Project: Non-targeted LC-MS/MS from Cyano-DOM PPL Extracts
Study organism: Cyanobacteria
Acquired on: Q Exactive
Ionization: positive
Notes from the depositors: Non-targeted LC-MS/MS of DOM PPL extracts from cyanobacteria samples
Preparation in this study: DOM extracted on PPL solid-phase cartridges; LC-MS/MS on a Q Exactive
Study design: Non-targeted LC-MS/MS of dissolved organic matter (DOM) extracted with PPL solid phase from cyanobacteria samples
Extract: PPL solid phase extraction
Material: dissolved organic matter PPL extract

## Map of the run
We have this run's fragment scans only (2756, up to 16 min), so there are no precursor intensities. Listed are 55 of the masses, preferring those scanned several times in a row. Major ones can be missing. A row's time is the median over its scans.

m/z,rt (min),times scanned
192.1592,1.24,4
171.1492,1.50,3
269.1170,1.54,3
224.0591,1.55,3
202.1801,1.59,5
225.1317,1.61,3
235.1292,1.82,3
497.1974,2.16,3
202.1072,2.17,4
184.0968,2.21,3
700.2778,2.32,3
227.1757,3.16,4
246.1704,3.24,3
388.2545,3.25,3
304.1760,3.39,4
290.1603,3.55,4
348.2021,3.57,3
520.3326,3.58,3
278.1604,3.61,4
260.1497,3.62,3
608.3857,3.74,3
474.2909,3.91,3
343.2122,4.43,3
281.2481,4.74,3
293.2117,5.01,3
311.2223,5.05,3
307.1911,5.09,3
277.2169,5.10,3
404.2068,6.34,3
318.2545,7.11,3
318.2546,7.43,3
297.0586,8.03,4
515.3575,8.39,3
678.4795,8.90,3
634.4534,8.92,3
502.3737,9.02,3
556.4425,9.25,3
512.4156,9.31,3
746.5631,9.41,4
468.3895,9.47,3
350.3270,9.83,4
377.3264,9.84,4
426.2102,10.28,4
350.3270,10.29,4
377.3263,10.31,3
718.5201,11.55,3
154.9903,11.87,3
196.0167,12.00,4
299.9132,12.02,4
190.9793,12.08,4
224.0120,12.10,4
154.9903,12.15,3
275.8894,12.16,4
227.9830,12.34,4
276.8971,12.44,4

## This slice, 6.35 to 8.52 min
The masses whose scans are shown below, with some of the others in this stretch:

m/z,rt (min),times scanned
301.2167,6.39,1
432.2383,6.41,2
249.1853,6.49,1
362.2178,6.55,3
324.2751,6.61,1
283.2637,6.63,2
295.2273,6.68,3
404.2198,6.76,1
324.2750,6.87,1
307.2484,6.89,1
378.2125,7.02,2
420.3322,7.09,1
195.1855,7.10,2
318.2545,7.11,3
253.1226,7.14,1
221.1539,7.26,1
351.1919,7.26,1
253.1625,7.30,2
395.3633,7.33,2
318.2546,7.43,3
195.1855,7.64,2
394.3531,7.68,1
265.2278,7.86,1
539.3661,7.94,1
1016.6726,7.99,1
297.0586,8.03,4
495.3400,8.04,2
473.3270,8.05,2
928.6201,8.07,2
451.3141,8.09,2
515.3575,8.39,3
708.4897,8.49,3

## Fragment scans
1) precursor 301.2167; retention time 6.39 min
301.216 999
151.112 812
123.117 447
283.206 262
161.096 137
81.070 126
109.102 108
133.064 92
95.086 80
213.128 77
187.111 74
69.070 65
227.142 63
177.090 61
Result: Ion formula C20H29O2+; adduct and structure open. Confidence 1.00.
Peaks: 301.216 = precursor | 283.206 = C20H27O+ (loss of H2O) | 227.142 = C16H19O+ (loss of C4H10O) | 213.128 = C15H17O+ (loss of C5H12O) | 187.111 = C13H15O+ | 177.090 = C11H13O2+ | 161.096 = C11H13O+ | 151.112 = C10H15O+ | 133.064 = C9H9O+ | 123.117 = C9H15+ | 109.102 = C8H13+ | 95.086 = C7H11+ | 81.070 = C6H9+ | 69.070 = C5H9+

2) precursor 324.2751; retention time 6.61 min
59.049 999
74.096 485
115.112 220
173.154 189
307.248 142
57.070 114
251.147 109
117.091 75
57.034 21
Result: Ion formula C16H38NO5+; adduct and structure open. Confidence 0.98. Likely class: Organooxygen compounds.
Peaks: 307.248 = C16H35O5+ (loss of NH3) | 173.154 = C10H21O2+ | 117.091 = C6H13O2+ | 115.112 = C7H15O+ | 59.049 = C3H7O+ | 57.070 = C4H9+

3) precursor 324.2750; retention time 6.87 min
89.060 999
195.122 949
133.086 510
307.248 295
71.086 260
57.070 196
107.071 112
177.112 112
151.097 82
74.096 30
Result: Likely CCCCCCCCOCCOCCOCCOCCO (C16H34O5, [M+NH4]+). Confidence 0.71. Likely class: Organooxygen compounds.
Peaks: 307.248 = C16H35O5+ (loss of NH3) | 195.122 = C8H19O5+ | 177.112 = C8H17O4+ | 151.097 = C6H15O4+ | 133.086 = C6H13O3+ | 107.071 = C4H11O3+ | 89.060 = C4H9O2+ | 71.086 = C5H11+ | 57.070 = C4H9+
Chance of each structure for C16H34O5 [M+NH4]+: CCCCCCCCOCCOCCOCCOCCO (0.71) | other (0.29)

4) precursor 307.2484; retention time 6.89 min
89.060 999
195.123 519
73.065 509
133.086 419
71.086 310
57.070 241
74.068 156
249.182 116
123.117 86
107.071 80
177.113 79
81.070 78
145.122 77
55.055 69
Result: Comes out with scan 3, and the two masses fit one molecule, C16H34O5, as [M+NH4]+ there and [M+H]+ here. So this ion is probably C16H35O5+.
Peaks: 195.123 = C8H19O5+ | 177.113 = C8H17O4+ | 145.122 = C8H17O2+ | 133.086 = C6H13O3+ | 123.117 = C9H15+ | 107.071 = C4H11O3+ | 89.060 = C4H9O2+ | 81.070 = C6H9+ | 73.065 = C4H9O+ | 71.086 = C5H11+ | 57.070 = C4H9+ | 55.055 = C4H7+
Chance of each structure for C16H34O5 [M+H]+: CCCCCCCCOCCOCCOCCOCCO (0.42) | other (0.58)

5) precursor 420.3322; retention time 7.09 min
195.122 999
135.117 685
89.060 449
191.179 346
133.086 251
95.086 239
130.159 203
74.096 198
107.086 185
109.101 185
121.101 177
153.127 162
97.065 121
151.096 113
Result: Ion formula C22H46NO6+; adduct and structure open. Confidence 0.97.
Peaks: 195.122 = C8H19O5+ | 191.179 = C14H23+ | 153.127 = C10H17O+ | 151.096 = C6H15O4+ | 135.117 = C10H15+ | 121.101 = C9H13+ | 109.101 = C8H13+ | 107.086 = C8H11+ | 97.065 = C6H9O+ | 95.086 = C7H11+

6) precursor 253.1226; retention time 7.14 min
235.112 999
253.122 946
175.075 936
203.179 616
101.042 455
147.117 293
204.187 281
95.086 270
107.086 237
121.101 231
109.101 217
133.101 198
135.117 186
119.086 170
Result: Ion C17H17O2+, likely [M+H]+ of C17H16O2; structure open. Confidence 0.96.
Peaks: 253.122 = precursor | 235.112 = C17H15O+ (loss of H2O) | 175.075 = C11H11O2+ (loss of C6H6) | 133.101 = C10H13+ | 121.101 = C9H13+ | 119.086 = C9H11+ | 107.086 = C8H11+ | 95.086 = C7H11+

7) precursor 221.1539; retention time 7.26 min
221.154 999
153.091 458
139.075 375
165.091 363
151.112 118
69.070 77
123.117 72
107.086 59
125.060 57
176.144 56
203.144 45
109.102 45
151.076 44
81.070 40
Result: Ion C14H21O2+, likely [M+H]+ of C14H20O2; structure open. Confidence 0.94.
Peaks: 221.154 = precursor | 203.144 = C14H19O+ (loss of H2O) | 165.091 = C10H13O2+ (loss of C4H8) | 153.091 = C9H13O2+ (loss of C5H8) | 151.112 = C10H15O+ (loss of C4H6O) | 151.076 = C9H11O2+ (loss of C5H10) | 139.075 = C8H11O2+ (loss of C6H10) | 125.060 = C7H9O2+ (loss of C7H12) | 123.117 = C9H15+ (loss of C5H6O2) | 109.102 = C8H13+ | 107.086 = C8H11+ | 81.070 = C6H9+ | 69.070 = C5H9+

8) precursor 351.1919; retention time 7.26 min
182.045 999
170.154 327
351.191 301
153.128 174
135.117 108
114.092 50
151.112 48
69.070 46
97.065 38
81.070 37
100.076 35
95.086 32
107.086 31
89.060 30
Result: Ion C18H27N2O5+, likely [M+H]+ of C18H26N2O5; structure open. Confidence 0.94.
Peaks: 351.191 = precursor | 182.045 = C8H8NO4+ | 170.154 = C10H20NO+ | 153.128 = C10H17O+ | 151.112 = C10H15O+ | 135.117 = C10H15+ | 114.092 = C6H12NO+ | 69.070 = C5H9+
Chance of each structure for C18H26N2O5 [M+H]+: COc1cc(CNC(=O)CCCCC=CC(C)C)cc([N+](=O)[O-])c1O (in silico) (0.10) | other (0.90)

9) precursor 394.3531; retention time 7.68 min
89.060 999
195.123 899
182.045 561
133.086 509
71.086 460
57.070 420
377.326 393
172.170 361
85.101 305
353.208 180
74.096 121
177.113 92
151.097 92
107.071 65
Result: Ion formula C21H48NO5+; adduct and structure open. Confidence 0.94. Likely class: Organooxygen compounds. This scan alone may not settle the call.
Peaks: 377.326 = C21H45O5+ (loss of NH3) | 195.123 = C8H19O5+ | 172.170 = C10H22NO+ | 151.097 = C6H15O4+ | 107.071 = C4H11O3+ | 85.101 = C6H13+ | 71.086 = C5H11+ | 57.070 = C4H9+

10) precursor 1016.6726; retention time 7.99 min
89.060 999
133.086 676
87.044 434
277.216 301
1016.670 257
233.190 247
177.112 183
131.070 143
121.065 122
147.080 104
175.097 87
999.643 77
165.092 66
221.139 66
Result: Ion C50H98NO19+, likely [M+NH4]+ of C50H94O19; structure open. Confidence 0.90. Likely class: Benzene and substituted derivatives.
Peaks: 1016.670 = precursor | 999.643 = C50H95O19+ (loss of NH3) | 277.216 = C18H29O2+ | 233.190 = C16H25O+ | 221.139 = C10H21O5+ | 177.112 = C8H17O4+ | 175.097 = C8H15O4+ | 165.092 = C10H13O2+ | 147.080 = C10H11O+ | 133.086 = C6H13O3+ | 131.070 = C6H11O3+ | 121.065 = C8H9O+ | 89.060 = C4H9O2+ | 87.044 = C4H7O2+
Chance of each structure for C50H94O19 [M+NH4]+: CC(C)(C)CC(C)(C)c1ccc(OCCOCCOCCOCCOCCOCCOCCOCCOCCOCCOCCOCCOCCOCCOCCOCCOCCOCCO)cc1 (0.48) | CCCCCCCCc1ccc(OCCOCCOCCOCCOCCOCCOCCOCCOCCOCCOCCOCCOCCOCCOCCOCCOCCOCCO)cc1 (0.21) | other (0.31)

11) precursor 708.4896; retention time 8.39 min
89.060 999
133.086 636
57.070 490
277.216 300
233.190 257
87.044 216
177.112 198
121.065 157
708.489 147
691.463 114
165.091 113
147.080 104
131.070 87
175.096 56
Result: Ion C36H70NO12+, likely [M+NH4]+ of C36H66O12; structure open. Confidence 0.97. Likely class: Benzene and substituted derivatives.
Peaks: 708.489 = precursor | 691.463 = C36H67O12+ (loss of NH3) | 277.216 = C18H29O2+ | 233.190 = C16H25O+ | 177.112 = C8H17O4+ | 175.096 = C8H15O4+ | 165.091 = C10H13O2+ | 147.080 = C10H11O+ | 133.086 = C6H13O3+ | 131.070 = C6H11O3+ | 121.065 = C8H9O+ | 89.060 = C4H9O2+ | 87.044 = C4H7O2+ | 57.070 = C4H9+
Chance of each structure for C36H66O12 [M+NH4]+: Octoxynol-11, CC(C)(C)CC(C)(C)c1ccc(OCCOCCOCCOCCOCCOCCOCCOCCOCCOCCOCCO)cc1 (0.62) | CCCCCCCCc1ccc(OCCOCCOCCOCCOCCOCCOCCOCCOCCOCCOCCO)cc1 (0.03) | other (0.35)

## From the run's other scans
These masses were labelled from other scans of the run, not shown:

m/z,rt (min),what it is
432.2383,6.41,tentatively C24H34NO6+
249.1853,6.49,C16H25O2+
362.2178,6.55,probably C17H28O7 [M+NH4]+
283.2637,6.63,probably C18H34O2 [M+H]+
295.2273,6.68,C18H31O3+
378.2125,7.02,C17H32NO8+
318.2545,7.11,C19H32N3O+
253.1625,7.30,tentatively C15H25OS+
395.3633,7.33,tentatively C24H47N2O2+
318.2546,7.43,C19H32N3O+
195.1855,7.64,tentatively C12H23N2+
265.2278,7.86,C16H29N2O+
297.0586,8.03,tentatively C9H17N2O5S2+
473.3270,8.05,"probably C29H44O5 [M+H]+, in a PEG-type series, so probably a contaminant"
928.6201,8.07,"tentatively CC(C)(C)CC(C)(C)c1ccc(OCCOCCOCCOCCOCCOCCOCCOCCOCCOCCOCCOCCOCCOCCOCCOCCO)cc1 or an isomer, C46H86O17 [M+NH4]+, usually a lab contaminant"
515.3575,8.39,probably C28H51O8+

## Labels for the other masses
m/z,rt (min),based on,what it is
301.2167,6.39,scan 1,C20H29O2+
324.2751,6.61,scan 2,C16H38NO5+
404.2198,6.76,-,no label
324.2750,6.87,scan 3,"likely CCCCCCCCOCCOCCOCCOCCO, C16H34O5 [M+NH4]+, usually a lab contaminant"
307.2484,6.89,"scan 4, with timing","probably [M+H]+ of the molecule that gives 324.2750 (likely CCCCCCCCOCCOCCOCCOCCO), usually a lab contaminant"
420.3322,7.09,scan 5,C22H46NO6+
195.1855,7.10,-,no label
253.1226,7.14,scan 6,probably C17H16O2 [M+H]+
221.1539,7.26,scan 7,probably C14H20O2 [M+H]+
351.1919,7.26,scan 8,probably C18H26N2O5 [M+H]+
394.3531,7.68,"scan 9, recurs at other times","probably C21H48NO5+ (perhaps background, or a peak's tail)"
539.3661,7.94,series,"probably an ethoxylated polymer, in a series 44.026 Da apart in neutral mass"
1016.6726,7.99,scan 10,probably C50H94O19 [M+NH4]+
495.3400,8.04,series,"probably an ethoxylated polymer, in a series 44.026 Da apart in neutral mass"
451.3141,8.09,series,"probably an ethoxylated polymer, in a series 44.026 Da apart in neutral mass"
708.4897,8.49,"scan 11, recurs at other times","probably C36H66O12 [M+NH4]+ (perhaps background, or a peak's tail)"

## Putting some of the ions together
- At 6.87 min, 2 masses probably come from one molecule, likely CCCCCCCCOCCOCCOCCOCCO (C16H34O5), usually a lab contaminant: 324.2750 [M+NH4]+ and 307.2484 [M+H]+.